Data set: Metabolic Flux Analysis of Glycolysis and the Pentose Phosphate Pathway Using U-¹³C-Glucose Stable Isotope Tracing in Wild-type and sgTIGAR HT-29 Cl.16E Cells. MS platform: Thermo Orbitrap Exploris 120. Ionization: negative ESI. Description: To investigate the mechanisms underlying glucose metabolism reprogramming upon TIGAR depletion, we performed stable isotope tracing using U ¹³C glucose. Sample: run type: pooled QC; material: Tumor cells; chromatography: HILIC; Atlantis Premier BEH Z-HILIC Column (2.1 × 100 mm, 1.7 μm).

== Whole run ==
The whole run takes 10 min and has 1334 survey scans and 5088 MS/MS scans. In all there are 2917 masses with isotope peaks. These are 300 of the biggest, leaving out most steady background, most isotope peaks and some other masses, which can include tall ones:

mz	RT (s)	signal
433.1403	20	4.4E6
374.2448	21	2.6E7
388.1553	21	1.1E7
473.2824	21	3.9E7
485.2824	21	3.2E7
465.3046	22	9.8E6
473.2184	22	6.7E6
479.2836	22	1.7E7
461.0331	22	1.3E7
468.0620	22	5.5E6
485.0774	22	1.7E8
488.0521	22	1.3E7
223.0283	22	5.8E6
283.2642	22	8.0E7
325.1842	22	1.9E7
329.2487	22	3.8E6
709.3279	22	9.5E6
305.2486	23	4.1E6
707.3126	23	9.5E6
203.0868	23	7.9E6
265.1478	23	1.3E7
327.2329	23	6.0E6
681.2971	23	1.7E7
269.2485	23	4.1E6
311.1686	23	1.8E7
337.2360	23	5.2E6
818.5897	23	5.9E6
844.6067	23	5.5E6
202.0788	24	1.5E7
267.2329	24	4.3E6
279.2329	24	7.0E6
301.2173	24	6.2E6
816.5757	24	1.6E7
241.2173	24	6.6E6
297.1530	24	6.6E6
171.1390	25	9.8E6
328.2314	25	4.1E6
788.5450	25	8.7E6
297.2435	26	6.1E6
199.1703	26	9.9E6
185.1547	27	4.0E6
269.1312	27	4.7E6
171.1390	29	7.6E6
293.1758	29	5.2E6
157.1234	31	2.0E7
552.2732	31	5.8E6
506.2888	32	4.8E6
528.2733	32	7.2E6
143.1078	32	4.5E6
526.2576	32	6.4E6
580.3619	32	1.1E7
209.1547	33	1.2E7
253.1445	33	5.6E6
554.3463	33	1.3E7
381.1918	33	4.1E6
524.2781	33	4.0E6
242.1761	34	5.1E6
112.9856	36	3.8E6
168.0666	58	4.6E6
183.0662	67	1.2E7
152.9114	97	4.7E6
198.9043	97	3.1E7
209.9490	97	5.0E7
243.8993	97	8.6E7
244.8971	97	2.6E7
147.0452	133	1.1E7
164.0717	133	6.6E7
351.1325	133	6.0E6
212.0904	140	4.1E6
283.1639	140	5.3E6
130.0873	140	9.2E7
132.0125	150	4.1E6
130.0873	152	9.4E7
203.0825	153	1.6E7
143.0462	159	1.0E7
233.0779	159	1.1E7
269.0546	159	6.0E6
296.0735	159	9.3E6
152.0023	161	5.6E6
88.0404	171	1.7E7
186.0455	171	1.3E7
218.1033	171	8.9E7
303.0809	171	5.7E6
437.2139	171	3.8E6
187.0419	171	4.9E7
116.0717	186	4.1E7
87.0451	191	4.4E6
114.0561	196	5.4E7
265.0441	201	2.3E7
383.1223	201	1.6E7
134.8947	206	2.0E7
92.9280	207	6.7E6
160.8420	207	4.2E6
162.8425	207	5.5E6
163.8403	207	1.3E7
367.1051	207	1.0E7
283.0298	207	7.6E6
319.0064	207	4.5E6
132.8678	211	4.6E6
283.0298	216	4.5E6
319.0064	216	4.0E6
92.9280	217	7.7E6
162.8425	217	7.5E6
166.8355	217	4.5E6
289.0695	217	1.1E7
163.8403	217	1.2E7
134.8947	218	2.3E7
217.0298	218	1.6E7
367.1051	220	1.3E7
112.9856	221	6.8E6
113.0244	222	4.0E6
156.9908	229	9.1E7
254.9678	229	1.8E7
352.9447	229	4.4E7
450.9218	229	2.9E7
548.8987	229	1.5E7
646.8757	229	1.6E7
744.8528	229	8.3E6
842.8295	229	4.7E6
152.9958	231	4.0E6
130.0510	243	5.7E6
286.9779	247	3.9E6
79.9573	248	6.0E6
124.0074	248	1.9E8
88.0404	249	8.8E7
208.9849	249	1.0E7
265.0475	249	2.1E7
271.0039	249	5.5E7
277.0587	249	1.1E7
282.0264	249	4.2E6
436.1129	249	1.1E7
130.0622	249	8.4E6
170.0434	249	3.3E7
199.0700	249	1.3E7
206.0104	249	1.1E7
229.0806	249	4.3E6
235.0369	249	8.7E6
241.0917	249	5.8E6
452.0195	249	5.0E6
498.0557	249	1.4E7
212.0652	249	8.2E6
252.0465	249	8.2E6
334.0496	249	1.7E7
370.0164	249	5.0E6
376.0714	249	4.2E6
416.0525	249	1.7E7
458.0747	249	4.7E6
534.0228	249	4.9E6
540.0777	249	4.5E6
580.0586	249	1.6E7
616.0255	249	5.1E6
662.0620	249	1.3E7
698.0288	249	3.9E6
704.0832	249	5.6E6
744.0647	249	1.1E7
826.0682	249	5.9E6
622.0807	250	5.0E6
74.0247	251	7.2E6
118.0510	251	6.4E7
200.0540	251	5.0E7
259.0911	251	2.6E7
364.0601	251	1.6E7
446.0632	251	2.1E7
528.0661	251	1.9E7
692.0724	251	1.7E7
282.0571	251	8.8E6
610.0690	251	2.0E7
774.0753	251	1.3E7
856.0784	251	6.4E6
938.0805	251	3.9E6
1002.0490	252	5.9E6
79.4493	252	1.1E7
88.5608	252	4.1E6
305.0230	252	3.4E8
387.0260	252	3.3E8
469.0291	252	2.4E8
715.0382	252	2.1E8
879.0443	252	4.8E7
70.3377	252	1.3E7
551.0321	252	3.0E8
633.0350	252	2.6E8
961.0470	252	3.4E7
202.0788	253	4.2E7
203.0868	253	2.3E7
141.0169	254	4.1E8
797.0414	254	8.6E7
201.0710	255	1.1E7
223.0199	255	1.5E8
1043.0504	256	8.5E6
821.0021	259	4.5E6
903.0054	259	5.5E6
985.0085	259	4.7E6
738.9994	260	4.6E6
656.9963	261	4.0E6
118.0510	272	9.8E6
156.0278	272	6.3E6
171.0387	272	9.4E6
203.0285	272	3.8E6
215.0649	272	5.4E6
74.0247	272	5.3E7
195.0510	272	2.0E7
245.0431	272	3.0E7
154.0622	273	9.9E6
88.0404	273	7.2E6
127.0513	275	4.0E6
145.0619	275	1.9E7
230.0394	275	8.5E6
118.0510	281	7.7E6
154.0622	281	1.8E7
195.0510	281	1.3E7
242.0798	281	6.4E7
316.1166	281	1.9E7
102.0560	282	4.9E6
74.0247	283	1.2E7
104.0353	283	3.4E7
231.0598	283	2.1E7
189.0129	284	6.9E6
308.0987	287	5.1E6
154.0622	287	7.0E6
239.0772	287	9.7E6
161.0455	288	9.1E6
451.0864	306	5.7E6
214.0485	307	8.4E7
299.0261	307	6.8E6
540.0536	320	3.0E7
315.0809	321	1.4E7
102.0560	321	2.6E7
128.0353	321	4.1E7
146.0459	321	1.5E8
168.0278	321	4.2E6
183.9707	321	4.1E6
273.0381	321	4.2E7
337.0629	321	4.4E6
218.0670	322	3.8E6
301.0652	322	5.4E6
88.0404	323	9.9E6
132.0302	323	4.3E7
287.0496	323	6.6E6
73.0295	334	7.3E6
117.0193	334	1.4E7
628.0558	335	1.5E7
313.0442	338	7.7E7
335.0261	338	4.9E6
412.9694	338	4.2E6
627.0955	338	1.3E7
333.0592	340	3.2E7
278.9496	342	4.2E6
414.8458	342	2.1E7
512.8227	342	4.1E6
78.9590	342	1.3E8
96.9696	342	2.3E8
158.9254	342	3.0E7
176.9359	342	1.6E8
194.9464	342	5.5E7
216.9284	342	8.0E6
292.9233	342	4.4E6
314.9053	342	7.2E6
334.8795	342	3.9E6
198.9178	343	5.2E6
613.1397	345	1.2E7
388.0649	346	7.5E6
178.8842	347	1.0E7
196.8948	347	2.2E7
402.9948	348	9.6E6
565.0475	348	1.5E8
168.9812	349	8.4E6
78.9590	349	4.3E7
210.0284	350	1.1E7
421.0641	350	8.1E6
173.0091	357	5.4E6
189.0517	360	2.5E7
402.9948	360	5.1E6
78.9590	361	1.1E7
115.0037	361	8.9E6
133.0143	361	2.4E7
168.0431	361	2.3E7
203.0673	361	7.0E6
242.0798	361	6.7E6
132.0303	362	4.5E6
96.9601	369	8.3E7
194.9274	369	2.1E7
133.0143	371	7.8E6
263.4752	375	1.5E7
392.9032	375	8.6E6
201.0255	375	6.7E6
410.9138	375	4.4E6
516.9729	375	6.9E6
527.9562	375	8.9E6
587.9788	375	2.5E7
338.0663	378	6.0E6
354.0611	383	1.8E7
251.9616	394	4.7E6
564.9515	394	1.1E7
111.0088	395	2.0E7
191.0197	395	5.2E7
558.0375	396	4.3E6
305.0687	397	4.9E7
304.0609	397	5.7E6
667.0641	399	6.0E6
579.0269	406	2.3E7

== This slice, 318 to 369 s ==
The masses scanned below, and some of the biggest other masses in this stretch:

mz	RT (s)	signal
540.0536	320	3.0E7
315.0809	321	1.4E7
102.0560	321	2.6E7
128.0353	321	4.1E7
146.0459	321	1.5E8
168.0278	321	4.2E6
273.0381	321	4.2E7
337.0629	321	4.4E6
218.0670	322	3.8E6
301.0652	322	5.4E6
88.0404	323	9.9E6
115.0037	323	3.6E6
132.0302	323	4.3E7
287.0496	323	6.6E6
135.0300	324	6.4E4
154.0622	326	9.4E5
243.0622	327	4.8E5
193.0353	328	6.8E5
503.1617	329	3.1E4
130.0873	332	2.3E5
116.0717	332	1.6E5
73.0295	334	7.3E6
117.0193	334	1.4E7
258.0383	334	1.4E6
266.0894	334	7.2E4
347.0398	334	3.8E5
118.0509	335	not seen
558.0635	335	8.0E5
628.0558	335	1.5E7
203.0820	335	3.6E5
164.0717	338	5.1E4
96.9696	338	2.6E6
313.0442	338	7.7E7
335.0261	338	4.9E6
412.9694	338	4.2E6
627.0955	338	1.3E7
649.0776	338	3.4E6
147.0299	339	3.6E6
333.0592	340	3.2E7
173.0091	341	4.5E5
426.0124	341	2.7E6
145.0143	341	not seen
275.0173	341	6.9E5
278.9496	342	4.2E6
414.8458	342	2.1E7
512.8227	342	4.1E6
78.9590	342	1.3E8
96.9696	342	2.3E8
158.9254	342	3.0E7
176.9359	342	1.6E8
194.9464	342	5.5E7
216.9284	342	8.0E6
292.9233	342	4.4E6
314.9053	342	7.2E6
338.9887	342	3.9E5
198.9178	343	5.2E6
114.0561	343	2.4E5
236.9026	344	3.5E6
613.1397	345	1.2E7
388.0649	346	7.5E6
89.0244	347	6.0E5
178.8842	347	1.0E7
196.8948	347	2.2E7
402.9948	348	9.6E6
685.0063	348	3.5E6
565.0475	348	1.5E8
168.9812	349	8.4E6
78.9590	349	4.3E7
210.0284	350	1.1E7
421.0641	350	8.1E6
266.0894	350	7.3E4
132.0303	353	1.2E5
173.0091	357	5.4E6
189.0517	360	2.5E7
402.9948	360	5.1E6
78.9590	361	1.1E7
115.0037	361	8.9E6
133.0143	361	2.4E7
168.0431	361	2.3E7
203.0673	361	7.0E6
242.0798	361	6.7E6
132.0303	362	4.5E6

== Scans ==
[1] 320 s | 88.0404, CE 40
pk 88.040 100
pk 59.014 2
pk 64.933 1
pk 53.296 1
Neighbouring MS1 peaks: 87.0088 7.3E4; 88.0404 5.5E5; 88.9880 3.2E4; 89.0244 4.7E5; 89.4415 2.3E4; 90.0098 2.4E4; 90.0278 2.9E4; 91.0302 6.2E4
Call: Ion formula C3H6NO2-; adduct and structure open. Possibly formed in the source.

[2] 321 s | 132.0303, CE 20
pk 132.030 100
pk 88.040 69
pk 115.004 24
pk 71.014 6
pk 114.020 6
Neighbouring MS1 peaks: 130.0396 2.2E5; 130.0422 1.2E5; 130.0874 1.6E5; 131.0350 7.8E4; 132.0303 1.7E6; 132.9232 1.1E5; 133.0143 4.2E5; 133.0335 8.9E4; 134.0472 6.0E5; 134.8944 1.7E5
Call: Ion formula C4H6NO4-; adduct and structure open. Estimated probability 1.00. Class: Carboxylic acids and derivatives.
Fragment ions: 71.014 = C3H3O2- loss of CH3NO2; 88.040 = C3H6NO2- loss of CO2; 114.020 = C4H4NO3- loss of H2O; 115.004 = C4H3O4- loss of NH3; 132.030 = precursor

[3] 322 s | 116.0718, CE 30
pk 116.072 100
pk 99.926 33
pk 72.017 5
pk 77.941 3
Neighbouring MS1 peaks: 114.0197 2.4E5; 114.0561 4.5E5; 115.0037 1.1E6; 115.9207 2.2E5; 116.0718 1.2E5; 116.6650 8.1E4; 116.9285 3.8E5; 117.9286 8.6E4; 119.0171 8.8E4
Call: Tentative composition C5H10NO2-. The spectrum may be mixed.

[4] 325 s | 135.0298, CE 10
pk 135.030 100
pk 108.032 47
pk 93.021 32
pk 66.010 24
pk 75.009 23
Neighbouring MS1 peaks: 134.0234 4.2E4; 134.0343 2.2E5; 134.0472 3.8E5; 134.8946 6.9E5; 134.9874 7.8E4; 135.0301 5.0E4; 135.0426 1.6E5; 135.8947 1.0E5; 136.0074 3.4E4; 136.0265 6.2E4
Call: Ion formula C4H7O5-; adduct and structure open. The spectrum may be mixed.

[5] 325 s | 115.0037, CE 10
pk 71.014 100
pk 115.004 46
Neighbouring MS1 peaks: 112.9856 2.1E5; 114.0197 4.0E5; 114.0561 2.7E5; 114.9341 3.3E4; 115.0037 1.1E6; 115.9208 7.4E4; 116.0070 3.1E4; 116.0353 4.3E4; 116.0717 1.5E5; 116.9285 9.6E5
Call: Appears at about the same time as scan 2, which has this ion among its fragments, so it may be a piece formed before the scan. Without that clue: Ion formula C4H3O4-; adduct and structure open. This scan alone may not settle the call. Estimated probability 0.98.
Fragment ions: 71.014 = C3H3O2- loss of CO2; 115.004 = precursor

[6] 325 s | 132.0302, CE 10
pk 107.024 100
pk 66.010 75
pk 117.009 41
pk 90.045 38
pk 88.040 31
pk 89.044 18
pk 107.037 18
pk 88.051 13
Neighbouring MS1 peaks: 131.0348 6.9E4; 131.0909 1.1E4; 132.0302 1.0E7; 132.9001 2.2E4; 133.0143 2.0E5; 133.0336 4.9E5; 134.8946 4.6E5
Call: Ion C4H6NO4-, likely [M-H]- of C4H7NO4; structure open.

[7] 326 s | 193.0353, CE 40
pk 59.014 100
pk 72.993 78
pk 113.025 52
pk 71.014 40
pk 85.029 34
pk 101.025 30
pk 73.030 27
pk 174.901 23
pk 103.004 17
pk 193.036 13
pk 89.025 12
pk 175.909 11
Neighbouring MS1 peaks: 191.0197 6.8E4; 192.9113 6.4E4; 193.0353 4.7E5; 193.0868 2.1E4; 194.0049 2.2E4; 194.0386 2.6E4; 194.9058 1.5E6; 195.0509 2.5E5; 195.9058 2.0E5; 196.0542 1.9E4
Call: Tentatively 2,3,4,5-tetrahydroxy-6-oxohexanoic acid, O=CC(O)C(O)C(O)C(O)C(=O)O or a related isomer (C6H10O7, [M-H]-). Estimated probability 0.62. Class: Organooxygen compounds.
Fragment ions: 59.014 = C2H3O2-; 71.014 = C3H3O2-; 72.993 = C2HO3-; 73.030 = C3H5O2-; 85.029 = C4H5O2-; 89.025 = C3H5O3-; 101.025 = C4H5O3- loss of C2H4O4; 103.004 = C3H3O4- loss of C3H6O3; 113.025 = C5H5O3- loss of CH4O4; 193.036 = precursor

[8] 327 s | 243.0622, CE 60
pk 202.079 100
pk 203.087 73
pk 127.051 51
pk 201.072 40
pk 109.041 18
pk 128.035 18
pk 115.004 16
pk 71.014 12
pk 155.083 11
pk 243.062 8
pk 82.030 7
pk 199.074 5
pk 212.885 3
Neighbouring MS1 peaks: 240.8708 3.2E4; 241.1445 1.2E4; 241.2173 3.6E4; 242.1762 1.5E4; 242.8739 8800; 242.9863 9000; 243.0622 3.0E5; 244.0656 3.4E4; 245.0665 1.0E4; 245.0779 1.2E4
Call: By mass alone: 155.083 C7H11N2O2-, 128.035 C5H6NO3-, 127.051 C5H7N2O2-, 115.004 C4H3O4-, 109.041 C5H5N2O-, 82.030 C4H4NO-, 71.014 C3H3O2-. Formula: undetermined. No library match.

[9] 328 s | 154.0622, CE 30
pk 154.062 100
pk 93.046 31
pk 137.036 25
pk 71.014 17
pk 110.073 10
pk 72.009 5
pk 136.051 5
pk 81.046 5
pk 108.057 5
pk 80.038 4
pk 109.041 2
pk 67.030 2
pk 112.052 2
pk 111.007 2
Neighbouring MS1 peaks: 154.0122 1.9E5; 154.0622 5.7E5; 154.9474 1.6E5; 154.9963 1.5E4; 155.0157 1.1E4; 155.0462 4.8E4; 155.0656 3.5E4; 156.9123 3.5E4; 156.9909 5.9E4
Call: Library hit: histidine; C6H9N3O2; [M-H]-; NC(Cc1c[nH]cn1)C(=O)O. Belongs to Carboxylic acids and derivatives.
Fragment ions: 67.030 = C3H3N2- loss of C3H5NO2; 72.009 = C2H2NO2- loss of C4H6N2; 80.038 = C4H4N2-•; 81.046 = C4H5N2- (*Cc1c[nH]cn1); 93.046 = C5H5N2- loss of CH3NO2; 108.057 = C5H6N3- loss of CH2O2; 109.041 = C5H5N2O- loss of CH3NO; 110.073 = C5H8N3- loss of CO2; 136.051 = C6H6N3O- loss of H2O; 137.036 = C6H5N2O2- loss of NH3; 154.062 = precursor

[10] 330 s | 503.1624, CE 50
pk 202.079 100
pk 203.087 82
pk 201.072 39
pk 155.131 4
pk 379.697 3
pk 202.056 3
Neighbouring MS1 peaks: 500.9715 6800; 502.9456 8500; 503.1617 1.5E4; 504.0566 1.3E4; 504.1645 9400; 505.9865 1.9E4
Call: Candidate ion formulas, none certain: C28H24FN2O6-, score 0.13. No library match.

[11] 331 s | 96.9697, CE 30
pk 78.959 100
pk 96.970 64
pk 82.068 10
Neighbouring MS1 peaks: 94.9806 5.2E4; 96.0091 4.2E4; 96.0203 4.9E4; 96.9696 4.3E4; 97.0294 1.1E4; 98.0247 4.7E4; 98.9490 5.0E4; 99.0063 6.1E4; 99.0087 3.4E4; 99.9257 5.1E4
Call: Tentative composition H2O4P-. Possibly formed in the source. Estimated probability 0.81.
Fragment ions: 78.959 = O3P- loss of H2O; 96.970 = precursor

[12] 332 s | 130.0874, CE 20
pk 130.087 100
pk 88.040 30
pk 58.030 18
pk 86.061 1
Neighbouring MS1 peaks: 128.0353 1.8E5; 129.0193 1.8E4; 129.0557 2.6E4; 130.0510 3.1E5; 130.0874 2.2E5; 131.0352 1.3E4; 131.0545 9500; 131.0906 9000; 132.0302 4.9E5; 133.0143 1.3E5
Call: Ion C6H12NO2-, likely [M-H]- of C6H13NO2; structure open. Estimated probability 0.98. Class: Carboxylic acids and derivatives.
Fragment ions: 58.030 = C2H4NO- loss of C4H8O; 88.040 = C3H6NO2- loss of C3H6; 130.087 = precursor

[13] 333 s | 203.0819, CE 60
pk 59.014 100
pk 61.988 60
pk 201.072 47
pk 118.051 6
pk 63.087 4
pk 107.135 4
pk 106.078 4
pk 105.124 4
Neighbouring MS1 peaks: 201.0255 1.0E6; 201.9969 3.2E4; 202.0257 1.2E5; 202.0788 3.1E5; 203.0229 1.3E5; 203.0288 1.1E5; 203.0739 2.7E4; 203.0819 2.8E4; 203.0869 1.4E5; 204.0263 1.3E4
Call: By mass alone: 59.014 C2H3O2-. Formula: undetermined. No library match. The spectrum may be mixed.

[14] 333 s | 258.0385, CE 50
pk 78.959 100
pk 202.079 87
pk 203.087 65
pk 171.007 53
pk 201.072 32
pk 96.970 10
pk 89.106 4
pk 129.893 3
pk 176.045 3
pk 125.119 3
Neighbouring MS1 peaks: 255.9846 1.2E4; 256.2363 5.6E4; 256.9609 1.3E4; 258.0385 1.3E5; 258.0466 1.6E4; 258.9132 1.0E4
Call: Ion C6H13NO8P-, likely [M-H]- of C6H14NO8P; structure open. Much of the strong signal is not assigned to this ion.

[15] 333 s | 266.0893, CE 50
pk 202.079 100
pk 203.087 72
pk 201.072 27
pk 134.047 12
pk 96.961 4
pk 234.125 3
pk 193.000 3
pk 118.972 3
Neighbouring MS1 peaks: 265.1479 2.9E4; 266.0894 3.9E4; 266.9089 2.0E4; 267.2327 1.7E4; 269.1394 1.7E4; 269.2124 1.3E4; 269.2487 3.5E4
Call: Tentative composition C10H12N5O4-. Much of the strong signal is not assigned to this ion.

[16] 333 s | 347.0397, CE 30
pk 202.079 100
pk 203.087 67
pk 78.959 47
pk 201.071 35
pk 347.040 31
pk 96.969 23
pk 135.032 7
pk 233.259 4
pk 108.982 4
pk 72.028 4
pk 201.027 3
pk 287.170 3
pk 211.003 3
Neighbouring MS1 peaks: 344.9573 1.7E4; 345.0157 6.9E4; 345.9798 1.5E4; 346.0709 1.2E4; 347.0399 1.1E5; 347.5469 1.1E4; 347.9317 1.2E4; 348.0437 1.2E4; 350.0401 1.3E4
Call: Ion formula C10H12N4O8P-; adduct and structure open. This scan alone may not settle the call. Much of the strong signal is not assigned to this ion.

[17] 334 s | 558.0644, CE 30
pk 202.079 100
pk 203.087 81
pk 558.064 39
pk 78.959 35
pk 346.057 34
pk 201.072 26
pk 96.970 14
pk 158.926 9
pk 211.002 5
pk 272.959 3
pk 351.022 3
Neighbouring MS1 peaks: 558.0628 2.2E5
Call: Tentative composition C15H22N5O14P2-. Estimated probability 0.66.
Ranked candidates for C15H23N5O14P2 [M-H]-: 0.29 Adenosine 5'-diphosphoribose, Nc1ncnc2c1ncn2C1OC(COP(=O)(O)OP(=O)(O)OCC2OC(O)C(O)C2O)C(O)C1O; 0.04 1-(5-phospho-ribosyl)-5'-AMP, N=c1c2ncn(C3OC(COP(=O)(O)O)C(O)C3O)c2ncn1C1OC(COP(=O)(O)O)C(O)C1O; 0.67 other
Fragment ions: 78.959 = O3P-; 96.970 = H2O4P-; 346.057 = C8H18N3O8P2-; 558.064 = precursor

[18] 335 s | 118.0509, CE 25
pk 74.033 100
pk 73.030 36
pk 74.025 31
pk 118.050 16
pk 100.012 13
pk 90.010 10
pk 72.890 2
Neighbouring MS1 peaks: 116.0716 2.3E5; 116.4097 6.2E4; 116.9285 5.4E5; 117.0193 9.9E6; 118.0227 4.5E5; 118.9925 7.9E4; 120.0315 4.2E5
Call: Ion C4H8NO3-, likely [M-H]- of C4H9NO3; structure open.

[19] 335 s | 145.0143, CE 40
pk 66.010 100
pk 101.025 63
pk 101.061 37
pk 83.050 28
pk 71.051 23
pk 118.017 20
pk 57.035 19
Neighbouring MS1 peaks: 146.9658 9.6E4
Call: Tentative composition C5H5O5-.

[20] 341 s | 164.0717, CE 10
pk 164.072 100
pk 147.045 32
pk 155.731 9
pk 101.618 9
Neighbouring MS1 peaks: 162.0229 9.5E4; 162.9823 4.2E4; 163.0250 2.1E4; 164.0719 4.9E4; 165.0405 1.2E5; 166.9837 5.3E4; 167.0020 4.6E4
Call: Ion C9H10NO2-, likely [M-H]- of C9H11NO2; structure open. This scan alone may not settle the call. Estimated probability 0.90.
Ranked candidates for C9H11NO2 [M-H]-: 0.11 Phenylalanine, NC(Cc1ccccc1)C(=O)O; 0.89 other
Fragment ions: 147.045 = C9H7O2- loss of NH3; 164.072 = precursor

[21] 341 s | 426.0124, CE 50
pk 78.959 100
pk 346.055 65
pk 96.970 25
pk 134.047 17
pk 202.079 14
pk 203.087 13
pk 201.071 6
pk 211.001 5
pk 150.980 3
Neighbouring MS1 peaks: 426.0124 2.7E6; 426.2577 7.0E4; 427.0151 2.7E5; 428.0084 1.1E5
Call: [M-H]- of C10H14N5O10PS, probably Adenosine 5'-phosphosulfate, Nc1ncnc2c1ncn2C1OC(COP(=O)(O)OS(=O)(=O)O)C(O)C1O. Estimated probability 0.74. Class: Purine nucleotides.
Ranked candidates for C10H14N5O10PS [M-H]-: 0.74 Adenosine 5'-phosphosulfate, Nc1ncnc2c1ncn2C1OC(COP(=O)(O)OS(=O)(=O)O)C(O)C1O; 0.26 other
Fragment ions: 78.959 = O3P- metaphosphate; 96.970 = H2O4P- dihydrogen phosphate; 134.047 = C5H4N5- deprotonated adenine; 211.001 = C5H8O7P-; 346.055 = C10H13N5O7P- (*OP(=O)(O)OCC1OC(n2cnc3c(N)ncnc32)C(O)C1O)

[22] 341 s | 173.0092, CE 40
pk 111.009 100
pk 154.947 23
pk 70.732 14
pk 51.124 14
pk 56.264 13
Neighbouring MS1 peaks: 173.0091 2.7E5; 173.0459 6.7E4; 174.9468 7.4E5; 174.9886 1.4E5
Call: Ion C6H5O6-, likely [M-H]- of C6H6O6; structure open. Estimated probability 0.75.
Ranked candidates for C6H8O7 [M-H-H2O]-: 0.10 Citric acid, O=C(O)CC(O)(CC(=O)O)C(=O)O; 0.90 other
Fragment ions: 111.009 = C5H3O3- loss of CH2O3

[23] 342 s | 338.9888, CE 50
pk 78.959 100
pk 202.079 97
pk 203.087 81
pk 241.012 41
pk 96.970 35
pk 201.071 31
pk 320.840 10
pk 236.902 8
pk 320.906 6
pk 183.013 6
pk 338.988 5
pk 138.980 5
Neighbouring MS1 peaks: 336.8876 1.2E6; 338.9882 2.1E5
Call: Tentative composition C6H13O12P2-. Much of the strong signal is not assigned to this ion.

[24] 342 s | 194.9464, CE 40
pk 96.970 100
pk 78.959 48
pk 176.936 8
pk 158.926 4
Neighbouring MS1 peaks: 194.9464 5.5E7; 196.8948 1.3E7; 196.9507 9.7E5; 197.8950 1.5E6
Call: Likely inorganic or metal-containing ion. Estimated probability 0.80.

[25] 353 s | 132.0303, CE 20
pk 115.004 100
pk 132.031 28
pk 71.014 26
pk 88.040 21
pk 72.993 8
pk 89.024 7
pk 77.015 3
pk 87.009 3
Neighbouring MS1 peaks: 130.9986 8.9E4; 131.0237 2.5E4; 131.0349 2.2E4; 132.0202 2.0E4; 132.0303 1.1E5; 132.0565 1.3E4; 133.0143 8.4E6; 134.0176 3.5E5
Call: Ion formula C4H6NO4-; adduct and structure open. Estimated probability 1.00. Class: Carboxylic acids and derivatives.
Fragment ions: 71.014 = C3H3O2- loss of CH3NO2; 72.993 = C2HO3- loss of C2H5NO; 88.040 = C3H6NO2- loss of CO2; 89.024 = C3H5O3- loss of HNCO; 115.004 = C4H3O4- loss of NH3; 132.031 = precursor

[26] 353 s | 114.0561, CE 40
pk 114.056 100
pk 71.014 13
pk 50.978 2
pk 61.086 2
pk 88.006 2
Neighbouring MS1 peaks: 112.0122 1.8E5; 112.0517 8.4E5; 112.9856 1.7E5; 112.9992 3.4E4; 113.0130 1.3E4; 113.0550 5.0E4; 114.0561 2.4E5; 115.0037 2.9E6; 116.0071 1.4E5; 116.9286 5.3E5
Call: Ion formula C5H8NO2-; adduct and structure open. Estimated probability 0.98.
Fragment ions: 71.014 = C3H3O2- loss of C2H5N; 114.056 = precursor

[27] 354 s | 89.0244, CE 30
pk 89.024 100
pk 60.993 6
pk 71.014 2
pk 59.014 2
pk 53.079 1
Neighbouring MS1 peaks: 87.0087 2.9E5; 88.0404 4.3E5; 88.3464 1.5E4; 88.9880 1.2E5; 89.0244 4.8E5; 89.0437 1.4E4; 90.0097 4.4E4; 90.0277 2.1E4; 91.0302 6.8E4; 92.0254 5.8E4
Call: Ion C3H5O3-, likely [M-H]- of C3H6O3; structure open. Estimated probability 0.98.
Ranked candidates for C3H6O3 [M-H]-: 0.36 Glyceraldehyde, O=CC(O)CO; 0.06 3-hydroxypropionic acid, O=C(O)CCO; 0.05 2-hydroperoxypropanal, CC(C=O)OO; 0.53 other
Fragment ions: 59.014 = C2H3O2- loss of CH2O; 60.993 = CHO3- loss of C2H4; 71.014 = C3H3O2- loss of H2O; 89.024 = precursor

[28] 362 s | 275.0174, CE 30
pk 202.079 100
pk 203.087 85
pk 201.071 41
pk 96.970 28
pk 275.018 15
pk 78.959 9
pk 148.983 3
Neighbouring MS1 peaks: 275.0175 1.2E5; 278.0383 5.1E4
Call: Ion formula C6H12O10P-; adduct and structure open. Much of the strong signal is not assigned to this ion.

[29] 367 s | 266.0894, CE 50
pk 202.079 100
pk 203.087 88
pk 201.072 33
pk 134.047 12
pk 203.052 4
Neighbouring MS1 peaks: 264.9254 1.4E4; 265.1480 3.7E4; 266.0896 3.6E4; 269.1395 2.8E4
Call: Tentative composition C10H12N5O4-. Much of the strong signal is not assigned to this ion.

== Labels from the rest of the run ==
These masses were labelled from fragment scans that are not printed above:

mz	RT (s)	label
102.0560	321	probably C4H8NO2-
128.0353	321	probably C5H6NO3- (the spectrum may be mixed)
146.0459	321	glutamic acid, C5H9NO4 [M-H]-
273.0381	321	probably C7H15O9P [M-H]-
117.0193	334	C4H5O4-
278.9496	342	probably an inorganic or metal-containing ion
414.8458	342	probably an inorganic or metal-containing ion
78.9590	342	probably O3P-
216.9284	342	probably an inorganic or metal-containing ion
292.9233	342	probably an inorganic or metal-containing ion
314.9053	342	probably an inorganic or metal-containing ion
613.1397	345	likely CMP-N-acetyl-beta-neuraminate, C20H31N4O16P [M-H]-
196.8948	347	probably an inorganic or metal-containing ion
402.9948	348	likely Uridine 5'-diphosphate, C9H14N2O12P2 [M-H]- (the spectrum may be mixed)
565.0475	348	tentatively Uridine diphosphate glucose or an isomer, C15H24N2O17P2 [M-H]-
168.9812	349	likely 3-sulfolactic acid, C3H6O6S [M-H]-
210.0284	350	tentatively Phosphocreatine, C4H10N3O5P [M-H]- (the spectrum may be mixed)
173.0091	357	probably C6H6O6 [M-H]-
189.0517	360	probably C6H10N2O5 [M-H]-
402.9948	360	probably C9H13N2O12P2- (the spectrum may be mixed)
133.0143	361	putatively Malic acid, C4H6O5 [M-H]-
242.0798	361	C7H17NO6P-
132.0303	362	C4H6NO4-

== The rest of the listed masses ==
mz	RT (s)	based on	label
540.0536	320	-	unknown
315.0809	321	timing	probably [2M+Na-2H]- of the molecule that gives 146.0459 (glutamic acid)
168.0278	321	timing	probably [M+Na-2H]- of the molecule that gives 146.0459 (glutamic acid)
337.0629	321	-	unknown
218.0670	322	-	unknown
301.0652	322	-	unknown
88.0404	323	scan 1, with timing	C3H6NO2-, probably an in-source fragment of the molecule that gives 132.0302 (C4H7NO4)
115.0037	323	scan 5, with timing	C4H3O4-, probably an in-source fragment of the molecule that gives 132.0302 (C4H7NO4)
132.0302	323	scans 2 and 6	probably C4H7NO4 [M-H]-
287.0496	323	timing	probably [2M+Na-2H]- of the molecule that gives 132.0302 (C4H7NO4)
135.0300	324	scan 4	probably C4H7O5- (the spectrum may be mixed)
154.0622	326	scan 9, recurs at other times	putatively histidine, C6H9N3O2 [M-H]- (perhaps background, or a peak's tail)
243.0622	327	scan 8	unknown
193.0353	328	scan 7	tentatively 2,3,4,5-tetrahydroxy-6-oxohexanoic acid or an isomer, C6H10O7 [M-H]-
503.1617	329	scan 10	unknown
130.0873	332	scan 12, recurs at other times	probably C6H13NO2 [M-H]- (perhaps background, or a peak's tail)
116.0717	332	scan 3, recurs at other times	tentatively C5H10NO2- (the spectrum may be mixed) (perhaps background, or a peak's tail)
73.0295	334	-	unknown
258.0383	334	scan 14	probably C6H14NO8P [M-H]- (the spectrum may be mixed)
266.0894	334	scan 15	tentatively C10H12N5O4- (the spectrum may be mixed)
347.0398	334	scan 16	probably C10H12N4O8P- (the spectrum may be mixed)
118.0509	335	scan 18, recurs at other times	probably C4H9NO3 [M-H]- (not in the survey scan, so doubtful) (perhaps background, or a peak's tail)
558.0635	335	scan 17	tentatively C15H22N5O14P2-
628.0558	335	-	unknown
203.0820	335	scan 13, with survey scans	probably an isotope peak of 202.0788
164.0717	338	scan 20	probably C9H11NO2 [M-H]-
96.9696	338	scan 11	tentatively H2O4P-
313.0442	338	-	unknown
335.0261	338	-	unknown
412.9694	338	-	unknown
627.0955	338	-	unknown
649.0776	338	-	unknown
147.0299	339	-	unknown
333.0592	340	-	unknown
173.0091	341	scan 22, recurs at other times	probably C6H6O6 [M-H]- (perhaps background, or a peak's tail)
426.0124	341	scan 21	likely Adenosine 5'-phosphosulfate, C10H14N5O10PS [M-H]-
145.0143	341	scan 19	tentatively C5H5O5- (not in the survey scan, so doubtful)
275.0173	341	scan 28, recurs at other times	probably C6H12O10P- (the spectrum may be mixed) (perhaps background, or a peak's tail)
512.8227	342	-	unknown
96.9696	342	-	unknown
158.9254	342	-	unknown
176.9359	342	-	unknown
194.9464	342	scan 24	probably an inorganic or metal-containing ion
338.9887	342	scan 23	tentatively C6H13O12P2- (the spectrum may be mixed)
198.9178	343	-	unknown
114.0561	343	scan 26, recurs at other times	C5H8NO2- (perhaps background, or a peak's tail)
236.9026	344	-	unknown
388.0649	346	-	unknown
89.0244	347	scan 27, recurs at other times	probably C3H6O3 [M-H]- (perhaps background, or a peak's tail)
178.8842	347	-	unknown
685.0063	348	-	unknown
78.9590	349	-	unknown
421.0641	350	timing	probably [2M-H]- of the molecule that gives 210.0284 (tentatively Phosphocreatine)
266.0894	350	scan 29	tentatively C10H12N5O4- (the spectrum may be mixed)
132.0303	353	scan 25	C4H6NO4-
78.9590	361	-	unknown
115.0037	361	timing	probably [M-H-H2O]- of the molecule that gives 133.0143 (putatively Malic acid)
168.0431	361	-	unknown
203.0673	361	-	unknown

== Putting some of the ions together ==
- At 321 s, 3 masses probably come from one molecule, glutamic acid (C5H9NO4): 146.0459 [M-H]-, 168.0278 [M+Na-2H]- and 315.0809 [2M+Na-2H]-.
- At 323 s, 4 masses probably come from one molecule, C4H7NO4: 132.0302 [M-H]-, 287.0496 [2M+Na-2H]-, 88.0404 fragment and 115.0037 fragment.
- At 350 s, 2 masses probably come from one molecule, tentatively Phosphocreatine (C4H10N3O5P): 210.0284 [M-H]- and 421.0641 [2M-H]-.
- At 361 s, 2 masses probably come from one molecule, putatively Malic acid (C4H6O5): 133.0143 [M-H]- and 115.0037 [M-H-H2O]-.